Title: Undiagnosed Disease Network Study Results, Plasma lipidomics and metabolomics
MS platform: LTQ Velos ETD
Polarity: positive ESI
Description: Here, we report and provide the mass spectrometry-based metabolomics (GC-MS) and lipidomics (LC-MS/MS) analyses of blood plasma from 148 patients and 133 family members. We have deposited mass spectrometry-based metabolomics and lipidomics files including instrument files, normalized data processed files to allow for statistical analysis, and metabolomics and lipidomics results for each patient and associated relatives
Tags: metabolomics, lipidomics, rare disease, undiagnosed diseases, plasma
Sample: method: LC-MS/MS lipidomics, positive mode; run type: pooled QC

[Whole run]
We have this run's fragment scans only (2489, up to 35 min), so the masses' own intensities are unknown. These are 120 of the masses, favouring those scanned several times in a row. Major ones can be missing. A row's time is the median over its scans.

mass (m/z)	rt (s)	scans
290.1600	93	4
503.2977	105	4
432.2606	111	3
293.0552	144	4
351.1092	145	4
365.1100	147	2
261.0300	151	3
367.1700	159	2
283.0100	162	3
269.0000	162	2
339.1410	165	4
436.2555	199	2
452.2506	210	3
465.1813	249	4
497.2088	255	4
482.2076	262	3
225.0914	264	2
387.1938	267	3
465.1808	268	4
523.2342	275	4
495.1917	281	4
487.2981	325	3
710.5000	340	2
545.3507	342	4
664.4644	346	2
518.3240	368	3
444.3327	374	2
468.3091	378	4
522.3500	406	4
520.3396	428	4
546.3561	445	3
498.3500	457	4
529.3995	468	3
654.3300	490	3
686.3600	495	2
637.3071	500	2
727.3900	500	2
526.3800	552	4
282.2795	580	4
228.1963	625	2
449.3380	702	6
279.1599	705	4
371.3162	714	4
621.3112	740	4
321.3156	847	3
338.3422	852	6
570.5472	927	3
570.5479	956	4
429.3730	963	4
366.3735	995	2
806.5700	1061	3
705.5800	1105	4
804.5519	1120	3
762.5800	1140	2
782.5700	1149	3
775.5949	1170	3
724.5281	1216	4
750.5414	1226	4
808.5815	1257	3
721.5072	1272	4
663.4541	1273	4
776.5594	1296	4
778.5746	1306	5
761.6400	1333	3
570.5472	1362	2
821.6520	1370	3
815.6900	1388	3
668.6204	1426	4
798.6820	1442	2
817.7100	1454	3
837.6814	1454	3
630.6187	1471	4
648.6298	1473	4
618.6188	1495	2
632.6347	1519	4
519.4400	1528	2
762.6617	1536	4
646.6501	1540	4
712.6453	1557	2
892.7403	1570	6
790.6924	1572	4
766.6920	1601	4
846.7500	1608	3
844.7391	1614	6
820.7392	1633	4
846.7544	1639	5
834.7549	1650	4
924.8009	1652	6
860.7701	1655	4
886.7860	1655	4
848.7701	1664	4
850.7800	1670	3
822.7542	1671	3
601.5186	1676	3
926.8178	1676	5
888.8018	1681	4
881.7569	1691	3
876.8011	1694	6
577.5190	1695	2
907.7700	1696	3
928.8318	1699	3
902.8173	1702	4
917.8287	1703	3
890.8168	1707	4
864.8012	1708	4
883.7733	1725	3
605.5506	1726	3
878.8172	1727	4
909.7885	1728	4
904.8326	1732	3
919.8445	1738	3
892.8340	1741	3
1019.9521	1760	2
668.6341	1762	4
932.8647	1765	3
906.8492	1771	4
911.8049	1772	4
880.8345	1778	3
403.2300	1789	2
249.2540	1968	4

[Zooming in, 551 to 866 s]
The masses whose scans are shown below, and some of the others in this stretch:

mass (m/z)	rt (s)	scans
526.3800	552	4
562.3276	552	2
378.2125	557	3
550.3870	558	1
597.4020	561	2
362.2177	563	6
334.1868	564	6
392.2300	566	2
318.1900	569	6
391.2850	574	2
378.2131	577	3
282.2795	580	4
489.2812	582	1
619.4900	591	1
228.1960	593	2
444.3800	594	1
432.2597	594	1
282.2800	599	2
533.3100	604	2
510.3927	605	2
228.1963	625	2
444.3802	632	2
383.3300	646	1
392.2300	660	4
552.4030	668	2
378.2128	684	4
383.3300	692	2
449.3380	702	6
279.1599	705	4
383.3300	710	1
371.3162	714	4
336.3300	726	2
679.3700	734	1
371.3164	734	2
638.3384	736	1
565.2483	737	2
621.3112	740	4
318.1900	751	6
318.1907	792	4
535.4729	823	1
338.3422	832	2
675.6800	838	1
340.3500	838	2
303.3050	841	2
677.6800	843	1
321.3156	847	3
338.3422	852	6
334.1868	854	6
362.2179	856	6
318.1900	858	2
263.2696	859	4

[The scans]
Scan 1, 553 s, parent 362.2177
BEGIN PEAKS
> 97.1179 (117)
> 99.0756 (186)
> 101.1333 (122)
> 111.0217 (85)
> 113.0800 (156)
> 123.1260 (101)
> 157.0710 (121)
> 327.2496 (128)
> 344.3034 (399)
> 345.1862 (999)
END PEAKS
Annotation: Composition C17H32NO7+; not identified further. A better scan would help confirm this.

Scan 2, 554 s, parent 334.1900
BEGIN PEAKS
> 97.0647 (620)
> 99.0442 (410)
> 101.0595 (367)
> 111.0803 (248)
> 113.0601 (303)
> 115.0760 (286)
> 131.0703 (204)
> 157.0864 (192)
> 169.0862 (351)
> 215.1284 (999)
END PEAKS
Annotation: Small ions: 157.0864 C8H13O3+, 115.0760 C6H11O2+, 113.0601 C6H9O2+, 99.0442 C5H7O2+.

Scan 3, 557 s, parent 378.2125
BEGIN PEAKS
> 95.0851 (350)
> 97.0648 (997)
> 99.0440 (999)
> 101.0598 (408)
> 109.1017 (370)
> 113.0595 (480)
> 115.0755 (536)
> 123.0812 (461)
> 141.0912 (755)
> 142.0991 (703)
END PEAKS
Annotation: Ion formula probably C17H32NO8+. This spectrum alone may not be enough to confirm it. Estimated probability 0.60.
Fragment ions: 95.0851 C7H11+ | 97.0648 C6H9O+ | 99.0440 C5H7O2+ | 101.0598 C5H9O2+ | 109.1017 C8H13+ | 113.0595 C6H9O2+ | 115.0755 C6H11O2+ | 123.0812 C8H11O+ | 141.0912 C8H13O2+

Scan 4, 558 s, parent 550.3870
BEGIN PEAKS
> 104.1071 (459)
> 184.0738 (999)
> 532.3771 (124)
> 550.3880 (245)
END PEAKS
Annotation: lysophosphatidylcholine; LPC 20:1; C28H56NO7P; [M+H]+.
Fragment ions: 104.1071 C5H14NO+ | 184.0738 C5H15NO4P+ | 532.3771 C28H55NO6P+ (loss of H2O) | 550.3880 C28H57NO7P+ precursor

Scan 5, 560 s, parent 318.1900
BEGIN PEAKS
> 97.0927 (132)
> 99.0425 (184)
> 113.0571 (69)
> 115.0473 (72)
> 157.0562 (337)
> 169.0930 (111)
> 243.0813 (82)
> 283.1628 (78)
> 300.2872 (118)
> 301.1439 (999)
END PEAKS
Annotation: Composition C15H28NO6+; not identified further. A better scan would help confirm this. Much of the strong signal is not assigned to this ion.

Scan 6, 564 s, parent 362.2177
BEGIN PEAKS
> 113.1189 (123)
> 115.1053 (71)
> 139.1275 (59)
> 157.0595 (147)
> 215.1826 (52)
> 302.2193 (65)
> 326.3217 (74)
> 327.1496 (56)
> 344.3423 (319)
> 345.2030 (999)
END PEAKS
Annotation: Composition C17H32NO7+; not identified further. A better scan would help confirm this.

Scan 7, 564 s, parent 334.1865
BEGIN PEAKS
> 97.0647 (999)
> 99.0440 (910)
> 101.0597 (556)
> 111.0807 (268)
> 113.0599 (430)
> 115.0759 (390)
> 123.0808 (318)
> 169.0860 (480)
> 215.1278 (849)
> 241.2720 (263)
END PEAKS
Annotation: Ion formula probably C15H28NO7+. This spectrum alone may not be enough to confirm it. Estimated probability 0.70.
Fragment ions: 97.0647 C6H9O+ | 99.0440 C5H7O2+ | 101.0597 C5H9O2+ | 111.0807 C7H11O+ | 113.0599 C6H9O2+ | 115.0759 C6H11O2+ | 123.0808 C8H11O+ | 169.0860 C9H13O3+ (loss of C6H15NO4) | 215.1278 C11H19O4+ (loss of C4H9NO3)

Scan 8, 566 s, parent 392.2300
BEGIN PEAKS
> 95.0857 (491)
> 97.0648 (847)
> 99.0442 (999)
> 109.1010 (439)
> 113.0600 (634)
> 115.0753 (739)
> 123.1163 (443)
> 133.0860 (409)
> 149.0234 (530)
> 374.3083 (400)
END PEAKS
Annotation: Small ions: 123.1163 C9H15+, 113.0600 C6H9O2+, 109.1010 C8H13+, 99.0442 C5H7O2+, 95.0857 C7H11+.

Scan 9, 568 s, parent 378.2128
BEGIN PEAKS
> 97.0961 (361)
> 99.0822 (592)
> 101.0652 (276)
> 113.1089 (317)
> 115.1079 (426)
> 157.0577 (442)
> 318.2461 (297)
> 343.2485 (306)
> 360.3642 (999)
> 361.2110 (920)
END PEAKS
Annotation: Not annotated.

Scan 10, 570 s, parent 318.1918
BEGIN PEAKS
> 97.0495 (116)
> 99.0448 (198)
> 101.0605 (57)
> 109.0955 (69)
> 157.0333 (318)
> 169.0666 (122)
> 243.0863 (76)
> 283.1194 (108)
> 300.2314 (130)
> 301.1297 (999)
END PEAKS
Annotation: Composition C15H28NO6+; not identified further. A better scan would help confirm this. Much of the strong signal is not assigned to this ion.

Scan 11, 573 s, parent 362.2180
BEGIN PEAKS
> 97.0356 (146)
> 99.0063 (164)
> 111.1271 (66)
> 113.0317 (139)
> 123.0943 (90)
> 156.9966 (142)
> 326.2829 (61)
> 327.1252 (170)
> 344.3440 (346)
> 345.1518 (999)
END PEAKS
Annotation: Composition C17H32NO7+; not identified further. A better scan would help confirm this.

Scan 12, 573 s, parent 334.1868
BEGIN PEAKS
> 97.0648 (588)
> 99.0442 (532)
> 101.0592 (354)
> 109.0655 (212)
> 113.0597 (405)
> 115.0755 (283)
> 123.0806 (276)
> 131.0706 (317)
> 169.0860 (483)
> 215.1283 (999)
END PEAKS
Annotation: Candidate ion formulas, none certain: C15H28NO7+ 0.65. Under C15H28NO7+: assigned ions: 215.1283 C11H19O4+, 169.0860 C9H13O3+, 131.0706 C6H11O3+, 123.0806 C8H11O+, 115.0755 C6H11O2+, 113.0597 C6H9O2+, 109.0655 C7H9O+, 101.0592 C5H9O2+, 99.0442 C5H7O2+, 97.0648 C6H9O+.

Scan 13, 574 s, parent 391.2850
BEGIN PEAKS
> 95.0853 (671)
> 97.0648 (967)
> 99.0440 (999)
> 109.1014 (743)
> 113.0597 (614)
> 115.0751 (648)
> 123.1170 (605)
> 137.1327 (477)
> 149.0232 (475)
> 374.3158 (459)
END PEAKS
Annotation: Ion formula probably C24H39O4+. Estimated probability 0.77.
Fragment ions: 95.0853 C7H11+ | 97.0648 C6H9O+ | 99.0440 C5H7O2+ | 109.1014 C8H13+ | 113.0597 C6H9O2+ | 115.0751 C6H11O2+ | 123.1170 C9H15+ | 137.1327 C10H17+ | 149.0232 C8H5O3+

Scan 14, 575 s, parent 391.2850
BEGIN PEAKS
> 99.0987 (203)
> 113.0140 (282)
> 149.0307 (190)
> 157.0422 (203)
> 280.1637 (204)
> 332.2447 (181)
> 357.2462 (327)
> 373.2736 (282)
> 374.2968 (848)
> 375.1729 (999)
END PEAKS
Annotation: Ion formula probably C24H39O4+.

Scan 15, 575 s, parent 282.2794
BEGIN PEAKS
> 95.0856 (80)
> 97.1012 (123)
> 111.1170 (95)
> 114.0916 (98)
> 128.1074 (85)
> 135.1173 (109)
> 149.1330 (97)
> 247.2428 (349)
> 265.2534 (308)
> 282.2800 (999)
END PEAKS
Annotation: A weak lead: FA 18:1 amide, C18H35NO, [M+H]+. Estimated probability 0.50.
Fragment ions: 95.0856 C7H11+ (loss of C11H25NO) | 97.1012 C7H13+ (loss of C11H23NO) | 111.1170 C8H15+ (loss of C10H21NO) | 114.0916 C6H12NO+ (loss of C12H24) | 128.1074 C7H14NO+ (loss of C11H22) | 135.1173 C10H15+ | 149.1330 C11H17+ | 247.2428 C18H31+ (loss of H2O + NH3) | 265.2534 C18H33O+ (loss of NH3) | 282.2800 C18H36NO+ precursor

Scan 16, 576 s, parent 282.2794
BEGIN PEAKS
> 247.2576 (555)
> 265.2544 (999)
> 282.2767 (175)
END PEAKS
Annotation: Composition C18H36NO+; not identified further. A better scan would help confirm this. Estimated probability 0.98.
Fragment ions: 265.2544 C18H33O+ (loss of NH3) | 282.2767 C18H36NO+ precursor

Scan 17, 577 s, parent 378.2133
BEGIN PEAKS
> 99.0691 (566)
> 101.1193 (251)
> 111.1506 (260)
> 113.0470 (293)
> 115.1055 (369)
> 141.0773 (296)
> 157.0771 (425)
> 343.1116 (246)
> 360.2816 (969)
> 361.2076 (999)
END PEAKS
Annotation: Ion formula probably C17H32NO8+. A better scan would help confirm this.

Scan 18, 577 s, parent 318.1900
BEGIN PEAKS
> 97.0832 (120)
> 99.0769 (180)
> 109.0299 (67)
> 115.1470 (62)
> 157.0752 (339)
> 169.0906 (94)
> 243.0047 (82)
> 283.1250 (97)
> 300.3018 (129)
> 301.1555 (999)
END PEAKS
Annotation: Composition C15H28NO6+; not identified further. A better scan would help confirm this. Much of the strong signal is not assigned to this ion.

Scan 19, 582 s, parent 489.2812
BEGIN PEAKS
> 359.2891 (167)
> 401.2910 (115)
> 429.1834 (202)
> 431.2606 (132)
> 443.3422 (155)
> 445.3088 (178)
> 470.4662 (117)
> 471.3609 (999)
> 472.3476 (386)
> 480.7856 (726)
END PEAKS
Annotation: Ion formula probably C26H42NaO7+. A better scan would help confirm this.

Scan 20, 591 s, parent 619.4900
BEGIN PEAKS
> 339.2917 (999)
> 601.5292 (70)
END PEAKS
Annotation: Ion formula probably C36H68NaO6+. A better scan would help confirm this.

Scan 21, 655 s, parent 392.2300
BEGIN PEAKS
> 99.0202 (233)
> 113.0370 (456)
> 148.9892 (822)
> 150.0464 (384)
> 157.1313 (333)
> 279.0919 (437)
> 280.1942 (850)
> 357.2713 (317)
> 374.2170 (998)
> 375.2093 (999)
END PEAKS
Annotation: No confident match or formula.

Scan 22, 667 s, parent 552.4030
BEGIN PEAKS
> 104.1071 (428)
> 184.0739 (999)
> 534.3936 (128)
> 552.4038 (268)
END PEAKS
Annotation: Lipid: LPC 20:0 (C28H58NO7P, [M+H]+).
Fragment ions: 104.1071 C5H14NO+ | 184.0739 C5H15NO4P+ | 534.3936 C28H57NO6P+ (loss of H2O) | 552.4038 C28H59NO7P+ precursor

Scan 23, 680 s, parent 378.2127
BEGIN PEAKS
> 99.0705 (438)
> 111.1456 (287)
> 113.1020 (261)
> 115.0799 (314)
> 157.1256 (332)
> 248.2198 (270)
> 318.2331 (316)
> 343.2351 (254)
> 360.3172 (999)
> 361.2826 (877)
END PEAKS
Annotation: Unassigned.

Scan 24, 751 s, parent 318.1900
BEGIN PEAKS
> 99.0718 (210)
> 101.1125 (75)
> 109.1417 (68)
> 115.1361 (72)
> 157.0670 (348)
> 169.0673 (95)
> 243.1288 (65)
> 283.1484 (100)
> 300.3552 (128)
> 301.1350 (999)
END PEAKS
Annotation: Composition C15H28NO6+; not identified further. A better scan would help confirm this. Much of the strong signal is not assigned to this ion.

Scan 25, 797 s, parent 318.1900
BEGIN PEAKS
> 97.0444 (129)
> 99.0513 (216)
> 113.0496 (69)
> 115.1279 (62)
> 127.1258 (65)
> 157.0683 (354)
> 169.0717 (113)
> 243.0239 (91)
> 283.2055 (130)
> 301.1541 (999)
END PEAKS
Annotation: Composition C15H28NO6+; not identified further. A better scan would help confirm this.

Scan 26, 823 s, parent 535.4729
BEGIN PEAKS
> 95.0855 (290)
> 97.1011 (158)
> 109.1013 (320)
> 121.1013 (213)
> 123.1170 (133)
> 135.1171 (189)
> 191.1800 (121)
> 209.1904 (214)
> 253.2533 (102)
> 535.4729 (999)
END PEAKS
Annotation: Composition C34H63O4+; not identified further. Estimated probability 0.95. Class: Glycerolipids.
Fragment ions: 95.0855 C7H11+ | 97.1011 C7H13+ | 109.1013 C8H13+ | 121.1013 C9H13+ | 123.1170 C9H15+ | 135.1171 C10H15+ | 191.1800 C14H23+ | 209.1904 C14H25O+ | 253.2533 C17H33O+ | 535.4729 C34H63O4+ precursor

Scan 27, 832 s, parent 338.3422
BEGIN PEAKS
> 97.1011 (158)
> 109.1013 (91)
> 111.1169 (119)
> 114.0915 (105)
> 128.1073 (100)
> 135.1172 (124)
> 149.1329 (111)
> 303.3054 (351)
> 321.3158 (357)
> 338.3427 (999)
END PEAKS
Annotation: FA 22:1 amide, C22H43NO, [M+H]+ (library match).
Fragment ions: 97.1011 C7H13+ | 109.1013 C8H13+ | 111.1169 C8H15+ | 114.0915 C6H12NO+ | 128.1073 C7H14NO+ | 135.1172 C10H15+ | 149.1329 C11H17+ | 303.3054 C22H39+ (loss of H2O + NH3) | 321.3158 C22H41O+ (loss of NH3) | 338.3427 C22H44NO+ precursor

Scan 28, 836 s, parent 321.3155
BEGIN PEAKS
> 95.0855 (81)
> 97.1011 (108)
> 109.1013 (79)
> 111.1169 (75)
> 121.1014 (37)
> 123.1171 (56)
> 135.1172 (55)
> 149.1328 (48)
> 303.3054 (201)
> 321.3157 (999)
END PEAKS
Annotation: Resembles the [M+H-H2O]+ spectrum of Lactobacillic acid (CCCCCCC1CC1CCCCCCCCCC(=O)O, m/z 279.2682); the precursor differs by +C3H6. That gives C22H41O+.
Fragment ions: 95.0855 C7H11+ | 97.1011 C7H13+ | 109.1013 C8H13+ | 111.1169 C8H15+ | 121.1014 C9H13+ | 123.1171 C9H15+ (loss of C13H26O) | 135.1172 C10H15+ (loss of C12H26O) | 149.1328 C11H17+ (loss of C11H24O) | 303.3054 C22H39+ (loss of H2O) | 321.3157 C22H41O+ precursor

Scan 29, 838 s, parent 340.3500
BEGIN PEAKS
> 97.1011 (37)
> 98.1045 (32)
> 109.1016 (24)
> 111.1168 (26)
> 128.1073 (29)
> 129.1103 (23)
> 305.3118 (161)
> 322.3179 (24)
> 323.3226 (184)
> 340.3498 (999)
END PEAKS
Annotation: Neutral losses: NH3 to 323.3226. Small ions: 128.1073 C7H14NO+, 111.1168 C8H15+, 109.1016 C8H13+, 97.1011 C7H13+.

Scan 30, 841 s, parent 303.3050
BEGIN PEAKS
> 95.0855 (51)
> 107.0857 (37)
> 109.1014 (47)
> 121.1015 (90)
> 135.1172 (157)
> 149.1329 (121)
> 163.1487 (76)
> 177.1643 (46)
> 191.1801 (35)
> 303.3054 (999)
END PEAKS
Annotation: Composition C22H39+; not identified further. Possibly formed in the source. Estimated probability 1.00.
Fragment ions: 95.0855 C7H11+ | 107.0857 C8H11+ (loss of C14H28) | 109.1014 C8H13+ (loss of C14H26) | 121.1015 C9H13+ (loss of C13H26) | 135.1172 C10H15+ (loss of C12H24) | 149.1329 C11H17+ (loss of C11H22) | 163.1487 C12H19+ (loss of C10H20) | 177.1643 C13H21+ (loss of C9H18) | 191.1801 C14H23+ (loss of C8H16) | 303.3054 C22H39+ precursor

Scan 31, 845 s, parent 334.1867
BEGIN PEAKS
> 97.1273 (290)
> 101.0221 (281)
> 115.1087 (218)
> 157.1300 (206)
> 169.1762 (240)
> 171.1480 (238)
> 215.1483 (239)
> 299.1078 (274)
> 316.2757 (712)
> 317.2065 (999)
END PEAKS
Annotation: No annotation.

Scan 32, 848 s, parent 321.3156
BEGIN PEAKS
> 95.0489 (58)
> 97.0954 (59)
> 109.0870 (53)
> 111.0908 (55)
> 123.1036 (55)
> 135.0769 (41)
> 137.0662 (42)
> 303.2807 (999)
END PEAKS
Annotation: Composition C22H41O+; not identified further. A better scan would help confirm this. Much of the strong signal is not assigned to this ion.

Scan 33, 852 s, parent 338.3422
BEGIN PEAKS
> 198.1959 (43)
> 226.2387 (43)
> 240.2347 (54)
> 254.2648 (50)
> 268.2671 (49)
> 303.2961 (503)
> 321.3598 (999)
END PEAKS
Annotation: Ion formula probably C22H44NO+. A better scan would help confirm this. Much of the strong signal is not assigned to this ion.

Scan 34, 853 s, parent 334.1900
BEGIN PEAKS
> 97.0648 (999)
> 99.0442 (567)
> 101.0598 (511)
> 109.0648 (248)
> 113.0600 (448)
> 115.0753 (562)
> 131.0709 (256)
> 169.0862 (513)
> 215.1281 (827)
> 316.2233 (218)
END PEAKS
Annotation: Small ions: 131.0709 C6H11O3+, 113.0600 C6H9O2+, 101.0598 C5H9O2+, 99.0442 C5H7O2+.

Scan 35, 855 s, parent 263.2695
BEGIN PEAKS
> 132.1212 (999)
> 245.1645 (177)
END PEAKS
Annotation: Ion formula probably C14H35N2O2+. A better scan would help confirm this. Much of the strong signal is not assigned to this ion.

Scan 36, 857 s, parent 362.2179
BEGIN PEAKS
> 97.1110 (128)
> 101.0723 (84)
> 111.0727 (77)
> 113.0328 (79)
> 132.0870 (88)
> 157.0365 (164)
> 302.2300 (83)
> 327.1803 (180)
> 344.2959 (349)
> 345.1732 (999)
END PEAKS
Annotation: Composition C17H32NO7+; not identified further. A better scan would help confirm this.

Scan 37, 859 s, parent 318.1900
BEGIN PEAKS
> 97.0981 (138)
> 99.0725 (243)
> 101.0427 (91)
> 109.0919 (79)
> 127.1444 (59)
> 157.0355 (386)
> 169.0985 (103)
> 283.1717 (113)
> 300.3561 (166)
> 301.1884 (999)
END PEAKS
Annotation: Composition C15H28NO6+; not identified further. A better scan would help confirm this.

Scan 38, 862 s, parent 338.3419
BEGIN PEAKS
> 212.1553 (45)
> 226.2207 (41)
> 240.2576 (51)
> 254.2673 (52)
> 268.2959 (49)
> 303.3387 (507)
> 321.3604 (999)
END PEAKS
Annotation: Ion formula probably C22H44NO+. A better scan would help confirm this. Much of the strong signal is not assigned to this ion.

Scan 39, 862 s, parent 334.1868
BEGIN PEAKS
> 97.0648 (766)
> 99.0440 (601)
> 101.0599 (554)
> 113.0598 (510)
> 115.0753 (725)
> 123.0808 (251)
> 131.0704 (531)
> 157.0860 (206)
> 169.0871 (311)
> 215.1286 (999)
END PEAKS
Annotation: Ion formula probably C15H28NO7+. This spectrum alone may not be enough to confirm it. Estimated probability 0.79.
Fragment ions: 97.0648 C6H9O+ | 99.0440 C5H7O2+ | 101.0599 C5H9O2+ | 113.0598 C6H9O2+ | 115.0753 C6H11O2+ | 123.0808 C8H11O+ | 131.0704 C6H11O3+ | 157.0860 C8H13O3+ (loss of C7H15NO4) | 169.0871 C9H13O3+ (loss of C6H15NO4) | 215.1286 C11H19O4+ (loss of C4H9NO3)

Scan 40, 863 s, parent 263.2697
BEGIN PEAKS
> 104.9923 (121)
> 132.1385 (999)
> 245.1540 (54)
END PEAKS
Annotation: Ion formula probably C14H35N2O2+. Estimated probability 0.74.
Fragment ions: 132.1385 C7H18NO+ (loss of C7H17NO)

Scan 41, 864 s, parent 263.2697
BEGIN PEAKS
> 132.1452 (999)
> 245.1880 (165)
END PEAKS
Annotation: Ion formula probably C14H35N2O2+. A better scan would help confirm this. Much of the strong signal is not assigned to this ion.

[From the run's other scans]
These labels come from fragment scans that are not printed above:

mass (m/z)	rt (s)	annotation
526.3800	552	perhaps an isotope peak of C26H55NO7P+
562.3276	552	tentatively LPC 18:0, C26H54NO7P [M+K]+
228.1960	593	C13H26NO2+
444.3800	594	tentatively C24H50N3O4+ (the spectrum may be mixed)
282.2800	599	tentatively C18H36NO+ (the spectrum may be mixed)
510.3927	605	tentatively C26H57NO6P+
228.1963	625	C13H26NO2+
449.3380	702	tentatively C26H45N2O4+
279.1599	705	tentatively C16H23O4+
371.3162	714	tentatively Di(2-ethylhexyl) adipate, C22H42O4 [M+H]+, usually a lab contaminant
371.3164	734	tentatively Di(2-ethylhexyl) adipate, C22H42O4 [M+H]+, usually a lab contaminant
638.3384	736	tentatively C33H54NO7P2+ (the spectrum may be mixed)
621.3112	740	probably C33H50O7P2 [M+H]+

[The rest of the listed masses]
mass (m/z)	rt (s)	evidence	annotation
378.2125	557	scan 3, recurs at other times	tentatively C17H32NO8+ (perhaps background, or a peak's tail)
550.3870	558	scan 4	LPC 20:1, C28H56NO7P [M+H]+
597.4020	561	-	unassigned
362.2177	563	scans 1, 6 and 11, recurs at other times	probably C17H32NO7+ (perhaps background, or a peak's tail)
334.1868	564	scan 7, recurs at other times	tentatively C15H28NO7+ (perhaps background, or a peak's tail)
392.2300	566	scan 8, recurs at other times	unassigned (perhaps background, or a peak's tail)
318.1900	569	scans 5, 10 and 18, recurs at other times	probably C15H28NO6+ (the spectrum may be mixed) (perhaps background, or a peak's tail)
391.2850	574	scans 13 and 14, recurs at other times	tentatively C24H39O4+ (perhaps background, or a peak's tail)
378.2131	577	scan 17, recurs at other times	tentatively C17H32NO8+ (perhaps background, or a peak's tail)
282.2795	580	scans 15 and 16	tentatively FA 18:1 amide, C18H35NO [M+H]+, usually a lab contaminant
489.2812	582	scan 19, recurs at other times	tentatively C26H42NaO7+ (perhaps background, or a peak's tail)
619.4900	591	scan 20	tentatively C36H68NaO6+
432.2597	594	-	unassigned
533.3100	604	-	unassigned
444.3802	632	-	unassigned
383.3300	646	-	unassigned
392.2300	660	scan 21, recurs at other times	unassigned (perhaps background, or a peak's tail)
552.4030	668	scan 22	LPC 20:0, C28H58NO7P [M+H]+
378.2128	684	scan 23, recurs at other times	unassigned (perhaps background, or a peak's tail)
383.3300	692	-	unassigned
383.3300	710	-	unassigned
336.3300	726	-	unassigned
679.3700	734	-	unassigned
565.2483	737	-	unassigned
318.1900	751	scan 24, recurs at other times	probably C15H28NO6+ (the spectrum may be mixed) (perhaps background, or a peak's tail)
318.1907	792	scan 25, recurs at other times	probably C15H28NO6+ (perhaps background, or a peak's tail)
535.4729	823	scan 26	C34H63O4+
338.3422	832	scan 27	putatively FA 22:1 amide, C22H43NO [M+H]+, usually a lab contaminant
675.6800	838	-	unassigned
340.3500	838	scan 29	unassigned
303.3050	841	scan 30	C22H39+
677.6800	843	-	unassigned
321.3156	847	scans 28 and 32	C22H41O+
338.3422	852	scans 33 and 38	tentatively C22H44NO+ (the spectrum may be mixed)
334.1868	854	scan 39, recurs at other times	tentatively C15H28NO7+ (perhaps background, or a peak's tail)
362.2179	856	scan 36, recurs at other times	probably C17H32NO7+ (perhaps background, or a peak's tail)
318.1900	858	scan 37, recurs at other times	probably C15H28NO6+ (perhaps background, or a peak's tail)
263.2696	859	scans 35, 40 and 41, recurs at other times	tentatively C14H35N2O2+ (the spectrum may be mixed) (perhaps background, or a peak's tail)